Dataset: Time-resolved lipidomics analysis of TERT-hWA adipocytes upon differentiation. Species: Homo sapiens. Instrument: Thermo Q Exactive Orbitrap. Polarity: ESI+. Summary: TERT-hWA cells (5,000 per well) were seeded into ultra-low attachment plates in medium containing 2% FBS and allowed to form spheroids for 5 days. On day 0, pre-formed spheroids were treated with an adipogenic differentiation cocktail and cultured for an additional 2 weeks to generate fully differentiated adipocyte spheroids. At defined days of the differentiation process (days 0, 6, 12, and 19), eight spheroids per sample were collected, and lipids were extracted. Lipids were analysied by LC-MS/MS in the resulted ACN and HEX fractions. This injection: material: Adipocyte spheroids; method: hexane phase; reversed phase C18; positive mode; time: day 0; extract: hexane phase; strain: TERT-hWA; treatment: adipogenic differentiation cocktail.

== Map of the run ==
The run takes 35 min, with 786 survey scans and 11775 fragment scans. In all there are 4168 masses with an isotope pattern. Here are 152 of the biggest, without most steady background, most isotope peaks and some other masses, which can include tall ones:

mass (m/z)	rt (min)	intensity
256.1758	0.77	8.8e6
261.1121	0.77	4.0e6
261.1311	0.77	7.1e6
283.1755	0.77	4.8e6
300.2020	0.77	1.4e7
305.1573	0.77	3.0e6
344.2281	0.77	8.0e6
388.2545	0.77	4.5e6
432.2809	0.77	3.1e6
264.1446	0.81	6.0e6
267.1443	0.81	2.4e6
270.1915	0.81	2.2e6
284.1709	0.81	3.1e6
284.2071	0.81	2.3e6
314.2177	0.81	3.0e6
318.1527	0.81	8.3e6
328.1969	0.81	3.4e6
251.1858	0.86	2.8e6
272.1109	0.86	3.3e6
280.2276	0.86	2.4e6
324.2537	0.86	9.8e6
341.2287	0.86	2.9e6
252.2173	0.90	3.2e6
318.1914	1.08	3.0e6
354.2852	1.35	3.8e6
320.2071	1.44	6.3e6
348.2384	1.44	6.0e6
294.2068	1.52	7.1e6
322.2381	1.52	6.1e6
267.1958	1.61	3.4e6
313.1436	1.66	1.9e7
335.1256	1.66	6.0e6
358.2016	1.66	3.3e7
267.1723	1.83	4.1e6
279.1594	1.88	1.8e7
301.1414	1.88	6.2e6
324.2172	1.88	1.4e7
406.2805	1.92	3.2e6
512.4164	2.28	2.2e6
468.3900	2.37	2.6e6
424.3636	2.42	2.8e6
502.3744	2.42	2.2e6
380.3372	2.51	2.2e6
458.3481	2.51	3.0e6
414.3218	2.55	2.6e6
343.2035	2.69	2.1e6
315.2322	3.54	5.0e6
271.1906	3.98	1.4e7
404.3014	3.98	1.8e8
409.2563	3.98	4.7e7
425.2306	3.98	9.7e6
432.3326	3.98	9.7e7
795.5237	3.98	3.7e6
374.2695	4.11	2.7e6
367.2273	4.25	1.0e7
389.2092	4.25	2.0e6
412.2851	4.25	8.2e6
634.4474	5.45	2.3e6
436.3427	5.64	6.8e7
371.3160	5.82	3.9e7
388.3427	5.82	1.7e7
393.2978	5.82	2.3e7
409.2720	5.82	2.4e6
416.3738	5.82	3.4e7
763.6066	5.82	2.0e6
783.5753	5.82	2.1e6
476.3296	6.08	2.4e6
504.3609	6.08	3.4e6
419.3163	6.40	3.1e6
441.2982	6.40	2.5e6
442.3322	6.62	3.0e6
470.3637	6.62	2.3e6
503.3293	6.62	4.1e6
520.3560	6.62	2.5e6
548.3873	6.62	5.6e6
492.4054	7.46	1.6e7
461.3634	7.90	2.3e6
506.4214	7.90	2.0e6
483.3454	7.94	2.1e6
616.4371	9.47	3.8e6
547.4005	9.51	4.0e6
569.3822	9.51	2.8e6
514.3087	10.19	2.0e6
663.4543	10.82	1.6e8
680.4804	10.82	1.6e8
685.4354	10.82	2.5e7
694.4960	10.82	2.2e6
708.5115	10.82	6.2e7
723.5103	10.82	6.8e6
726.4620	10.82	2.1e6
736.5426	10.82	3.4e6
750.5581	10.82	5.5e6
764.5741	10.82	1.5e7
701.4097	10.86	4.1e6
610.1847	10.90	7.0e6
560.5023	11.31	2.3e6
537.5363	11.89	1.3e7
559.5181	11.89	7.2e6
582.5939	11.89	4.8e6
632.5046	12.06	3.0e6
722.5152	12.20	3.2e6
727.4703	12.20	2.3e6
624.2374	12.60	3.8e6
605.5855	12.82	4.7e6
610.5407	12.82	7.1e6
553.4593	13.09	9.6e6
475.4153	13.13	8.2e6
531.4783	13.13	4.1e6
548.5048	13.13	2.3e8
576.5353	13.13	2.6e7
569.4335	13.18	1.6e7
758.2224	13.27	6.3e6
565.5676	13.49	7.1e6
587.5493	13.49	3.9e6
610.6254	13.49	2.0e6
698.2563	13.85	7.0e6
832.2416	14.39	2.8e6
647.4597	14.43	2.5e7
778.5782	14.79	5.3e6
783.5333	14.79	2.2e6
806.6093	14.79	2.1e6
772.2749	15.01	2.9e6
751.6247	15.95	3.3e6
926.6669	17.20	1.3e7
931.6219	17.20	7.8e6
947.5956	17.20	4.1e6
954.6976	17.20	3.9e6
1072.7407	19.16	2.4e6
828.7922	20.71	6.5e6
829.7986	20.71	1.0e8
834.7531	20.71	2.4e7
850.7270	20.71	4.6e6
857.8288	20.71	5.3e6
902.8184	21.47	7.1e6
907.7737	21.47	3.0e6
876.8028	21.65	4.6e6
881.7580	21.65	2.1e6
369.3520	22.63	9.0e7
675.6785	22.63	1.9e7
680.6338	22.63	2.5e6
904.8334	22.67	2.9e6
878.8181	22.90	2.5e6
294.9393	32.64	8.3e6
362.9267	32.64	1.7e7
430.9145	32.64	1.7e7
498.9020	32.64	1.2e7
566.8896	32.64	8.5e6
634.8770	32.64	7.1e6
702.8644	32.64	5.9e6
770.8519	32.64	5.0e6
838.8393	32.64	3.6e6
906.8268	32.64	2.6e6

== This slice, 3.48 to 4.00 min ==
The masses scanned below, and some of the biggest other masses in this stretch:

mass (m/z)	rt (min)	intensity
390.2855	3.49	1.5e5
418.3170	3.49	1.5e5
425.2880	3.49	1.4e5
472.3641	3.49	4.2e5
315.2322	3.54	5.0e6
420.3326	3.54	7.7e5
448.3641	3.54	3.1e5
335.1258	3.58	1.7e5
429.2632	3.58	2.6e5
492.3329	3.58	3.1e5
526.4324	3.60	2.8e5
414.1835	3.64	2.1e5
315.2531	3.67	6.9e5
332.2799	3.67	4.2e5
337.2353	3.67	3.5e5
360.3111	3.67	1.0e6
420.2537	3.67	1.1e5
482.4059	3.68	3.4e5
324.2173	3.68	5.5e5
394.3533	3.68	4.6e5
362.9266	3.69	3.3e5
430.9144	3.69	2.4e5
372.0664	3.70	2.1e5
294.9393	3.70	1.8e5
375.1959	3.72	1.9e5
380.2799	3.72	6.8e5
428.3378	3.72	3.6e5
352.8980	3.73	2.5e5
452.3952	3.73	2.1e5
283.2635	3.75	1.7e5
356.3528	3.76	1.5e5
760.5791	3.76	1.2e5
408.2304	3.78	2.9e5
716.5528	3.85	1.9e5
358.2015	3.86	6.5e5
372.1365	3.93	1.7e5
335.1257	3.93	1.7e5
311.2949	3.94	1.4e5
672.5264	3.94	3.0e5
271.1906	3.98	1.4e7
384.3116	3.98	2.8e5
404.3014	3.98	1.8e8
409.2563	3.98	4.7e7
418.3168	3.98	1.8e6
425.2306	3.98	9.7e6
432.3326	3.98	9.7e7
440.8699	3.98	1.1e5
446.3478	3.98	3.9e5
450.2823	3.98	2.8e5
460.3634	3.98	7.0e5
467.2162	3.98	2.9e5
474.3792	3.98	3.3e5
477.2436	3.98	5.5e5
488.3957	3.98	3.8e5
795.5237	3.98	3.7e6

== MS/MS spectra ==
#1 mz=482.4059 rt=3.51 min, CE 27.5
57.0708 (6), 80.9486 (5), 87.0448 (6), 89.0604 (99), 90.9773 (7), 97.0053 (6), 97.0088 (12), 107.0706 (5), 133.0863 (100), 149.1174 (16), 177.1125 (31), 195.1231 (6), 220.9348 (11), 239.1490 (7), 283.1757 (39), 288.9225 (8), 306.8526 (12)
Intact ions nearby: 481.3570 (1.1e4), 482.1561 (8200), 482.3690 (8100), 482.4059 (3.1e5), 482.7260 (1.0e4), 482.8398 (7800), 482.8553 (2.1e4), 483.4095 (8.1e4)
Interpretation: Likely formula C25H52O7 ([M+NH4]+, ion C25H56NO7+). (p = 0.87). Likely class: Organooxygen compounds.
Peak assignments:
m/z 57.0708 C4H9+
m/z 87.0448 C4H7O2+
m/z 107.0706 C4H11O3+
m/z 149.1174 C7H17O3+
m/z 195.1231 C8H19O5+
m/z 239.1490 C10H23O6+
m/z 283.1757 C12H27O7+
Possible structures for C25H52O7 [M+NH4]+ (probability):
CCCCCCCCCCCCCOCCOCCOCCOCCOCCOCCO (27%)
CCCCCCCCCCCC(C)OCCOCCOCCOCCOCCOCCO (in silico) (8%)
other (65%)

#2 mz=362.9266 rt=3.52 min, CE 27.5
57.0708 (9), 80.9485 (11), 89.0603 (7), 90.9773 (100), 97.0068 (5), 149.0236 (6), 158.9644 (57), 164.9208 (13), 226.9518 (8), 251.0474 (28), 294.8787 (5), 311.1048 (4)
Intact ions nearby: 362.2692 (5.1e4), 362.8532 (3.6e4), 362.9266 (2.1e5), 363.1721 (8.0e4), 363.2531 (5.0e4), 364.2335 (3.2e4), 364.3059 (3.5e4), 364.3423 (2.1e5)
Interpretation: Likely salt cluster ion. (p = 0.94) The spectrum may be mixed.

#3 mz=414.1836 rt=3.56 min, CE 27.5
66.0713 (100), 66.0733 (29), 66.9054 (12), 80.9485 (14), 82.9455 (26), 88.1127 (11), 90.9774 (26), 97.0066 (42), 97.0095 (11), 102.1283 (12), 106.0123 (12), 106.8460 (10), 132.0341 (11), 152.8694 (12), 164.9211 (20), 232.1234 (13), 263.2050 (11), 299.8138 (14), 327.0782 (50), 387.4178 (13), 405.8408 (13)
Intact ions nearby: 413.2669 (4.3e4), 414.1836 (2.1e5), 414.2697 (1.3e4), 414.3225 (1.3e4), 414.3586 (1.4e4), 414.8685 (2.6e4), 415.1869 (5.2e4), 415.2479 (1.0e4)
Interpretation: Small ions: 102.1283 C6H16N+, 88.1127 C5H14N+. No confident formula. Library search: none.

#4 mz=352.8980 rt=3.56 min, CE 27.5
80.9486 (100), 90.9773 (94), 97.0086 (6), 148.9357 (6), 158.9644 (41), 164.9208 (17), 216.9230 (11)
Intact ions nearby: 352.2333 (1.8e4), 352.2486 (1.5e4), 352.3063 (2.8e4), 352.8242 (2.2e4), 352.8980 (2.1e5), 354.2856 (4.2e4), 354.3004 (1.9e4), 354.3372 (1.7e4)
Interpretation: Likely inorganic or metal-containing ion. (p = 0.80)

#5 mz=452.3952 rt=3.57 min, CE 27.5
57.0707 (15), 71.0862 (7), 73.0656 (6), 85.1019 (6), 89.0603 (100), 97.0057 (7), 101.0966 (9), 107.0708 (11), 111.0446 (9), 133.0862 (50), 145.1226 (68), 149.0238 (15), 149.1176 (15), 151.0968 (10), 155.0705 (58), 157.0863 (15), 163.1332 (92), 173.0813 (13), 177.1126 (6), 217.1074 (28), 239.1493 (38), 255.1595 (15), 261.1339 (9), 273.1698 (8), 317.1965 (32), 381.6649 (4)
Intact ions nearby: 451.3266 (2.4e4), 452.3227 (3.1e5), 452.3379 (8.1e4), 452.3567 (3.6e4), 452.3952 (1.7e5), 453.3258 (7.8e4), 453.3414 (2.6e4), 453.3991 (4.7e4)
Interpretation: Likely formula C24H50O6 ([M+NH4]+, ion C24H54NO6+). (p = 0.79) The spectrum may be mixed.
Peak assignments:
m/z 57.0707 C4H9+
m/z 71.0862 C5H11+
m/z 73.0656 C4H9O+
m/z 85.1019 C6H13+
m/z 101.0966 C6H13O+
m/z 107.0708 C4H11O3+
m/z 111.0446 C6H7O2+
m/z 145.1226 C8H17O2+
m/z 149.1176 C7H17O3+
m/z 151.0968 C6H15O4+
m/z 155.0705 C8H11O3+
m/z 157.0863 C8H13O3+
m/z 163.1332 C8H19O3+
m/z 173.0813 C8H13O4+
m/z 239.1493 C10H23O6+
Possible structures for C24H50O6 [M+NH4]+ (probability):
CCCCCCCCCCCCCCOCCOCCOCCOCCOCCO (19%)
CCCCCCCCCCOCCOCCOCCOCCOCCOCCCC (9%)
other (72%)

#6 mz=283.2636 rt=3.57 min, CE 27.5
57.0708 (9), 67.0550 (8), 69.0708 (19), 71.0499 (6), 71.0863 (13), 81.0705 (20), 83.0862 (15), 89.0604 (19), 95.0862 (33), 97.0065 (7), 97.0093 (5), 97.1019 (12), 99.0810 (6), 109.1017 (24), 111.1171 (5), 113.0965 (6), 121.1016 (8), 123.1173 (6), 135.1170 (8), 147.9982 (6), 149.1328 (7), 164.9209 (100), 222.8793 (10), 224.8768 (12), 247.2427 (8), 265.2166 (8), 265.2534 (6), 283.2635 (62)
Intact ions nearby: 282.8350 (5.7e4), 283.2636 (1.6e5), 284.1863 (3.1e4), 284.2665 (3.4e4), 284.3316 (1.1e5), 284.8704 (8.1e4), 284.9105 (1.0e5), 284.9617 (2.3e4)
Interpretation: Likely formula C18H34O2 ([M+H]+, ion C18H35O2+). (p = 0.89).
Peak assignments:
m/z 57.0708 C4H9+
m/z 67.0550 C5H7+
m/z 69.0708 C5H9+
m/z 71.0499 C4H7O+
m/z 71.0863 C5H11+
m/z 81.0705 C6H9+
m/z 83.0862 C6H11+
m/z 95.0862 C7H11+
m/z 97.1019 C7H13+
m/z 99.0810 C6H11O+
m/z 109.1017 C8H13+
m/z 111.1171 C8H15+
m/z 113.0965 C7H13O+
m/z 121.1016 C9H13+
m/z 123.1173 C9H15+
m/z 135.1170 C10H15+
m/z 149.1328 C11H17+
m/z 247.2427 C18H31+ loss of 2 H2O
m/z 265.2534 C18H33O+ loss of H2O
m/z 283.2635 precursor

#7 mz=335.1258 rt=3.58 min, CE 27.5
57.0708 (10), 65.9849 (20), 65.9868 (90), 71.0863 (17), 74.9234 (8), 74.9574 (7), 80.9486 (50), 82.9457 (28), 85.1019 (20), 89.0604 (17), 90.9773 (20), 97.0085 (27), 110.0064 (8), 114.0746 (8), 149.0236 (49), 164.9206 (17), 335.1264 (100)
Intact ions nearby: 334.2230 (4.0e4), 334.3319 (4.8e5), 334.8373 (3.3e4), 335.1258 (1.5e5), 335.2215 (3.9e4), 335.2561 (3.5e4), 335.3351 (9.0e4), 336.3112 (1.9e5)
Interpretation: The ion is C19H20NaO4+. Another ion of the same compound would help confirm this. The spectrum may be mixed.

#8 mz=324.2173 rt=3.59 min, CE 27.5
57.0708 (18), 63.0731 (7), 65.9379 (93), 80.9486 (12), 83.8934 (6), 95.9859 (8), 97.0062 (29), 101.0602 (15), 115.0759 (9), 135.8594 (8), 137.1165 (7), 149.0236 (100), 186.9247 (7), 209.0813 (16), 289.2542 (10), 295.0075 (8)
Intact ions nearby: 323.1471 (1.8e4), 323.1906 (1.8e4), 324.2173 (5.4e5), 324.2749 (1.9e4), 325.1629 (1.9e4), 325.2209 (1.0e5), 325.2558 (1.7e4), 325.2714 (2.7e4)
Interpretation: Likely formula C18H26O4 ([M+NH4]+, ion C18H30NO4+). (p = 0.70). Likely class: Benzene and substituted derivatives.
Peak assignments:
m/z 57.0708 C4H9+
m/z 101.0602 C5H9O2+
m/z 115.0759 C6H11O2+
m/z 149.0236 C8H5O3+
m/z 209.0813 C11H13O4+

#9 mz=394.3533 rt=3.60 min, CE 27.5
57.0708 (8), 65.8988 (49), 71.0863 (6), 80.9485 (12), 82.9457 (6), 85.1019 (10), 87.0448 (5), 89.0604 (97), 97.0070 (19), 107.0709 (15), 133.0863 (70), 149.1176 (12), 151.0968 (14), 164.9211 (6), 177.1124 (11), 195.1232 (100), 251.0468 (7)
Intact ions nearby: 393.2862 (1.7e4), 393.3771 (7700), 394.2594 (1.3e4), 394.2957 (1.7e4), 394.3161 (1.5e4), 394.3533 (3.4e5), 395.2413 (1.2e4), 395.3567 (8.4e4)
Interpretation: [M+NH4]+ of C21H44O5; a weak lead is 2-[2-[2-(2-tridecoxyethoxy)ethoxy]ethoxy]ethanol, CCCCCCCCCCCCCOCCOCCOCCOCCO or something close to it. (p = 0.51). Likely class: Organooxygen compounds.
Peak assignments:
m/z 57.0708 C4H9+
m/z 71.0863 C5H11+
m/z 85.1019 C6H13+
m/z 87.0448 C4H7O2+
m/z 107.0709 C4H11O3+
m/z 149.1176 C7H17O3+
m/z 151.0968 C6H15O4+
m/z 195.1232 C8H19O5+
Possible structures for C21H44O5 [M+NH4]+ (probability):
2-[2-[2-(2-tridecoxyethoxy)ethoxy]ethoxy]ethanol, CCCCCCCCCCCCCOCCOCCOCCOCCO (26%)
CCCCCCCCCCCC(C)OCCOCCOCCOCCO (in silico) (4%)
other (70%)

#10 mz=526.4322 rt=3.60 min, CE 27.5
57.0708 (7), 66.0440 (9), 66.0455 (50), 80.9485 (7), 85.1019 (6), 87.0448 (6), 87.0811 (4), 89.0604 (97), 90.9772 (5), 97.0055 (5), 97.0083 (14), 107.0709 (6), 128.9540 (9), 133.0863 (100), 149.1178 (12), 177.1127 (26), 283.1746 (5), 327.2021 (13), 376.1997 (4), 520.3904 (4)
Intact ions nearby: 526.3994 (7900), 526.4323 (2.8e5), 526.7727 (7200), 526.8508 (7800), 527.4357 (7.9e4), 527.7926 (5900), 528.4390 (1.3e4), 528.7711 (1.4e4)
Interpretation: Likely formula C27H56O8 ([M+NH4]+, ion C27H60NO8+). (p = 0.89). Likely class: Organooxygen compounds.
Peak assignments:
m/z 57.0708 C4H9+
m/z 85.1019 C6H13+
m/z 87.0448 C4H7O2+
m/z 87.0811 C5H11O+
m/z 107.0709 C4H11O3+
m/z 149.1178 C7H17O3+
m/z 327.2021 C14H31O8+
Possible structures for C27H56O8 [M+NH4]+ (probability):
CCCCCCCCCCCCCOCCOCCOCCOCCOCCOCCOCCO (27%)
CC(C)CCCCCCCCCCOCCOCCOCCOCCOCCOCCOCCO (7%)
CCCCCCCCCCCC(C)OCCOCCOCCOCCOCCOCCOCCO (in silico) (4%)
other (62%)

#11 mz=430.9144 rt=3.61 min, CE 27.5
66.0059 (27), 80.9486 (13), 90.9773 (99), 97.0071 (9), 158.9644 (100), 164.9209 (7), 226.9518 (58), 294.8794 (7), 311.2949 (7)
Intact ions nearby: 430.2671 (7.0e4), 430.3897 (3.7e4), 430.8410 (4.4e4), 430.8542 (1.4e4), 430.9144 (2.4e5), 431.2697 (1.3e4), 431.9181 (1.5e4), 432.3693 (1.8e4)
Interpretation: Likely salt cluster ion. (p = 0.84)

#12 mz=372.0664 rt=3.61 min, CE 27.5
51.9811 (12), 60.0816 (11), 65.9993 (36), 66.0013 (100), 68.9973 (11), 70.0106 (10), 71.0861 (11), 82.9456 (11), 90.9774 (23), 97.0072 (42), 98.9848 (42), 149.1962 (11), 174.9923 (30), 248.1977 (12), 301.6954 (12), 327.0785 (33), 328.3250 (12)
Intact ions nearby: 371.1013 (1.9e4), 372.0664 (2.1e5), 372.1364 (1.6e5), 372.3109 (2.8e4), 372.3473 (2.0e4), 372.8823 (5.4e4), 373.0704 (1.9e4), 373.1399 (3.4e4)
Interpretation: Likely inorganic or metal-containing ion. A better scan would help confirm this. (p = 0.78) The spectrum may be mixed.

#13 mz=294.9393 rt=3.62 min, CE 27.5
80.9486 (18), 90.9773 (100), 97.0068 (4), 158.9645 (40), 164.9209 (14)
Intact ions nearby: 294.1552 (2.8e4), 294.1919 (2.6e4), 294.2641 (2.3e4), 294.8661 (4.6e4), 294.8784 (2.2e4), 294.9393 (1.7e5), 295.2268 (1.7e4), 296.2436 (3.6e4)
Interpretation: Likely salt cluster ion. (p = 0.80)

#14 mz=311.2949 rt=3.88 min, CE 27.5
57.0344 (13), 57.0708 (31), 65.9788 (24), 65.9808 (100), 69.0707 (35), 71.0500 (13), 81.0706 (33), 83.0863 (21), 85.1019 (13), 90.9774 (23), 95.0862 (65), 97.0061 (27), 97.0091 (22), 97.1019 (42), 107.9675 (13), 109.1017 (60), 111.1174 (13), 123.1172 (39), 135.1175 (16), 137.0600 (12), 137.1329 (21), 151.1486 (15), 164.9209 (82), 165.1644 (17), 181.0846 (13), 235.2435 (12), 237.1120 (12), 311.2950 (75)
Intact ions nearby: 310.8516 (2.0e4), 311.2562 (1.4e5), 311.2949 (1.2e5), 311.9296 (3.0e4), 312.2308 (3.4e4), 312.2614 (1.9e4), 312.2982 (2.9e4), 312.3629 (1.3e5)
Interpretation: The ion is C20H39O2+. (p = 0.92) The spectrum may be mixed.
Peak assignments:
m/z 57.0344 C3H5O+
m/z 57.0708 C4H9+
m/z 69.0707 C5H9+
m/z 71.0500 C4H7O+
m/z 81.0706 C6H9+
m/z 83.0863 C6H11+
m/z 85.1019 C6H13+
m/z 95.0862 C7H11+
m/z 97.1019 C7H13+
m/z 109.1017 C8H13+
m/z 111.1174 C8H15+
m/z 123.1172 C9H15+
m/z 135.1175 C10H15+
m/z 137.1329 C10H17+
m/z 151.1486 C11H19+
m/z 165.1644 C12H21+
m/z 235.2435 C17H31+ loss of C3H8O2
m/z 311.2950 precursor

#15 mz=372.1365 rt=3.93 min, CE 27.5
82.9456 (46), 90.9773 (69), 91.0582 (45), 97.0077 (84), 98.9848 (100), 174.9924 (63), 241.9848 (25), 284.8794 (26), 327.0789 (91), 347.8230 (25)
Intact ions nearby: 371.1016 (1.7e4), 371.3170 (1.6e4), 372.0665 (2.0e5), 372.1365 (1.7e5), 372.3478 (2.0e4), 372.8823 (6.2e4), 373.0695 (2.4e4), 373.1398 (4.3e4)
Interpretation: Precursor loses C2H7N to 327.0789. Candidate ion formulas, none certain: C20H23NO4P+ 0.46. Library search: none. The spectrum may be mixed.

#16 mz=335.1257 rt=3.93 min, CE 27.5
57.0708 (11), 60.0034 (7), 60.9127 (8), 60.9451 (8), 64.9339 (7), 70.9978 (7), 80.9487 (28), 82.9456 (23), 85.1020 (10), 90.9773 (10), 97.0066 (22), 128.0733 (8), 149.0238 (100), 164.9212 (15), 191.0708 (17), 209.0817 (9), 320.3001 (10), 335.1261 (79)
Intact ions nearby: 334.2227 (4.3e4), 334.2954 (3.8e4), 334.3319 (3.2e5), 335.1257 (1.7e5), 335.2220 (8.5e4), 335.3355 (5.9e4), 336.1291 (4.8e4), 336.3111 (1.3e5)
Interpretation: [M+Na]+ of C19H20O4; probably Benzyl butyl phthalate, CCCCOC(=O)c1ccccc1C(=O)OCc1ccccc1 or a near isomer. (p = 0.77) Likely class: Benzene and substituted derivatives. Another ion of the same compound would help confirm this. The spectrum may be mixed.
Peak assignments:
m/z 57.0708 C4H9+
m/z 85.1020 C6H13+
m/z 149.0238 C8H5O3+
m/z 191.0708 C11H11O3+
m/z 209.0817 C11H13O4+
m/z 335.1261 precursor

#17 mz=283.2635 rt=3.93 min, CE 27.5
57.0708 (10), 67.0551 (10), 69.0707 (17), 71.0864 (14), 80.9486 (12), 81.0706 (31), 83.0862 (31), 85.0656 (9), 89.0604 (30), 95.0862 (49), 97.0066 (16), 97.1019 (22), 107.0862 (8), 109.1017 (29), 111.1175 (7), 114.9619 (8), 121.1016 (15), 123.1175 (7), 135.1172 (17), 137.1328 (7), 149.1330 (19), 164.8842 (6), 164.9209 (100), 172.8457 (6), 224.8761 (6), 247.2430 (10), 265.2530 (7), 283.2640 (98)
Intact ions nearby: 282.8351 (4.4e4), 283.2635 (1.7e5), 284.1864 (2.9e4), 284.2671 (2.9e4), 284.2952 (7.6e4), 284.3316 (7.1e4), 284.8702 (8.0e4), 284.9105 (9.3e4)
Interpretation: Likely formula C18H34O2 ([M+H]+, ion C18H35O2+). (p = 0.91).
Peak assignments:
m/z 57.0708 C4H9+
m/z 67.0551 C5H7+
m/z 69.0707 C5H9+
m/z 71.0864 C5H11+
m/z 81.0706 C6H9+
m/z 83.0862 C6H11+
m/z 85.0656 C5H9O+
m/z 95.0862 C7H11+
m/z 97.1019 C7H13+
m/z 107.0862 C8H11+
m/z 109.1017 C8H13+
m/z 111.1175 C8H15+
m/z 121.1016 C9H13+
m/z 123.1175 C9H15+
m/z 135.1172 C10H15+
m/z 137.1328 C10H17+
m/z 149.1330 C11H17+
m/z 247.2430 C18H31+ loss of 2 H2O
m/z 265.2530 C18H33O+ loss of H2O
m/z 283.2640 precursor

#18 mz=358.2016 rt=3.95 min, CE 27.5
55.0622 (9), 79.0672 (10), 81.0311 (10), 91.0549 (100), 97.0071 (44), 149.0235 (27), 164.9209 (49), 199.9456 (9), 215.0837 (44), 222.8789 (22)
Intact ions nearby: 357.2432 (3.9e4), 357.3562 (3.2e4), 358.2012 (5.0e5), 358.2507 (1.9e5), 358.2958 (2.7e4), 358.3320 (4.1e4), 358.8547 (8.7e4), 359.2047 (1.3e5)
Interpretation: Ion formula probably C21H28NO4+. The call may need more than this one scan.

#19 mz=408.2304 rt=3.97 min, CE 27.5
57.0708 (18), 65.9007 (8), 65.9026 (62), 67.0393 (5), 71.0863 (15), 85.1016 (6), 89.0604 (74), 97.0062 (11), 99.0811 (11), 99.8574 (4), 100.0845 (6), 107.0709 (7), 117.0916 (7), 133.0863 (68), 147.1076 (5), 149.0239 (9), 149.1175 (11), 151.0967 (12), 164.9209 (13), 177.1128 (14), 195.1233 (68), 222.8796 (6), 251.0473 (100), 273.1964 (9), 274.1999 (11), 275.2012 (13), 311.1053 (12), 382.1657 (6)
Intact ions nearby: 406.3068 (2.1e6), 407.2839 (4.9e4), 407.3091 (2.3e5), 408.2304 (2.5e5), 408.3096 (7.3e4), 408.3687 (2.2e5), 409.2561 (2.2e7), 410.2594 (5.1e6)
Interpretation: Small ions: 151.0967 C6H15O4+, 149.1175 C7H17O3+, 133.0863 C6H13O3+, 117.0916 C6H13O2+, 107.0709 C4H11O3+, 99.0811 C6H11O+, 89.0604 C4H9O2+, 85.1016 C6H13+. Commonly read as 133.0863 (polyethylene glycol unit), 89.0604 (polyethylene glycol unit), though other structures fit. No confident formula. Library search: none. The spectrum may be mixed.

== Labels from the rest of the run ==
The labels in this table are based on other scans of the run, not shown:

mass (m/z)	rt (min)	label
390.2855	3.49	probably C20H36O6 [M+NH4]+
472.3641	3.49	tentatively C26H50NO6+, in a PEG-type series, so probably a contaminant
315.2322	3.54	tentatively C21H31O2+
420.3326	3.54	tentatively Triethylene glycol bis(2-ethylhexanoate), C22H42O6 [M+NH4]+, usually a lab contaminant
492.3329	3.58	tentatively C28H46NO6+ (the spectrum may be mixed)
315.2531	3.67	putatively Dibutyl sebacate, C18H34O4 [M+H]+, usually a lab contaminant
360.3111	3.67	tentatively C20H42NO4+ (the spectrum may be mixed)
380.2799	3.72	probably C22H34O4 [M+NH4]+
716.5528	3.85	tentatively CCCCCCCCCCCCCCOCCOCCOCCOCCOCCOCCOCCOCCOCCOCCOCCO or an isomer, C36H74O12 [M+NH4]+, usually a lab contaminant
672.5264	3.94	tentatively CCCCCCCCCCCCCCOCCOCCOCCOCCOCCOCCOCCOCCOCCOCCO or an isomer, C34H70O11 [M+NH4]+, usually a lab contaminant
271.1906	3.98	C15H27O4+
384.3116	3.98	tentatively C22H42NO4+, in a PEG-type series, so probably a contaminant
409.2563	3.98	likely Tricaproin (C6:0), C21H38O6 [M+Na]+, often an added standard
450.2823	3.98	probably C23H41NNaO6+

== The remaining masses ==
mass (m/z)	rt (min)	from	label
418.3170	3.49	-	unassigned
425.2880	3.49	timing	probably [M+Na]+ of the molecule that gives 420.3326 (tentatively Triethylene glycol bis(2-ethylhexanoate)), usually a lab contaminant
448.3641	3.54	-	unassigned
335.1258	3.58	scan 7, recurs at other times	probably C19H20NaO4+ (the spectrum may be mixed) (perhaps background, or a peak's tail)
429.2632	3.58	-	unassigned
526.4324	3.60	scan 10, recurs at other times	probably C27H56O8 [M+NH4]+ (perhaps background, or a peak's tail)
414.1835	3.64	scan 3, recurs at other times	unassigned (perhaps background, or a peak's tail)
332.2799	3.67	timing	probably [M+NH4]+ of the molecule that gives 315.2531 (putatively Dibutyl sebacate), usually a lab contaminant
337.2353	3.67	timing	probably [M+Na]+ of the molecule that gives 315.2531 (putatively Dibutyl sebacate), usually a lab contaminant
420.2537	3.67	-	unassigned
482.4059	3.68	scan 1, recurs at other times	probably C25H52O7 [M+NH4]+ (perhaps background, or a peak's tail)
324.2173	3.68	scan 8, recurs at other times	probably C18H26O4 [M+NH4]+ (perhaps background, or a peak's tail)
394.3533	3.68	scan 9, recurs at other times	tentatively 2-[2-[2-(2-tridecoxyethoxy)ethoxy]ethoxy]ethanol or an isomer, C21H44O5 [M+NH4]+, usually a lab contaminant (perhaps background, or a peak's tail)
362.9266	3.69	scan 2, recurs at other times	probably a salt cluster ion (perhaps background, or a peak's tail)
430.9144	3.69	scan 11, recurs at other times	probably a salt cluster ion (perhaps background, or a peak's tail)
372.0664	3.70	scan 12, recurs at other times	probably an inorganic or metal-containing ion (perhaps background, or a peak's tail)
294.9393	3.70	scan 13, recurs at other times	probably a salt cluster ion (perhaps background, or a peak's tail)
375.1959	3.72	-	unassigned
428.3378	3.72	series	likely an ethoxylated polymer, one of a series 44.026 Da apart in neutral mass
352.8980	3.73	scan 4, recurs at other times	probably an inorganic or metal-containing ion (perhaps background, or a peak's tail)
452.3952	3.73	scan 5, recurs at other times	probably C24H50O6 [M+NH4]+ (the spectrum may be mixed) (perhaps background, or a peak's tail)
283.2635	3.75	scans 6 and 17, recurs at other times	probably C18H34O2 [M+H]+ (perhaps background, or a peak's tail)
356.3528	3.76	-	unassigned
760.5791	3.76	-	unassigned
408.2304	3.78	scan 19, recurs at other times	unassigned (perhaps background, or a peak's tail)
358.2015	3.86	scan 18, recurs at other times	tentatively C21H28NO4+ (perhaps background, or a peak's tail)
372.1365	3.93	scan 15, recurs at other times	unassigned (perhaps background, or a peak's tail)
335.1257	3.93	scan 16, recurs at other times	likely Benzyl butyl phthalate or an isomer, C19H20O4 [M+Na]+ (the spectrum may be mixed), usually a lab contaminant (perhaps background, or a peak's tail)
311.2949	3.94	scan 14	C20H39O2+ (the spectrum may be mixed)
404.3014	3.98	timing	probably [M+NH4]+ of the molecule that gives 409.2563 (likely Tricaproin (C6:0)), often an added standard
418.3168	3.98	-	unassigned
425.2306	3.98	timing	probably [M+K]+ of the molecule that gives 409.2563 (likely Tricaproin (C6:0)), often an added standard
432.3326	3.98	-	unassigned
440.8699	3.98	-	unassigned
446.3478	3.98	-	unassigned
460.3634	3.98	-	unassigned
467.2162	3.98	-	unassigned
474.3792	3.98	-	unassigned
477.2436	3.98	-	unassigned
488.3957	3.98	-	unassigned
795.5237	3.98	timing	probably [2M+Na]+ of the molecule that gives 409.2563 (likely Tricaproin (C6:0)), often an added standard

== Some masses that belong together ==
- At 3.54 min, 2 masses probably come from one molecule, tentatively Triethylene glycol bis(2-ethylhexanoate) (C22H42O6), usually a lab contaminant: 420.3326 [M+NH4]+ and 425.2880 [M+Na]+.
- At 3.67 min, 3 masses probably come from one molecule, putatively Dibutyl sebacate (C18H34O4), usually a lab contaminant: 315.2531 [M+H]+, 337.2353 [M+Na]+ and 332.2799 [M+NH4]+.
- At 3.98 min, 4 masses probably come from one molecule, likely Tricaproin (C6:0) (C21H38O6), often an added standard: 409.2563 [M+Na]+, 404.3014 [M+NH4]+, 425.2306 [M+K]+ and 795.5237 [2M+Na]+.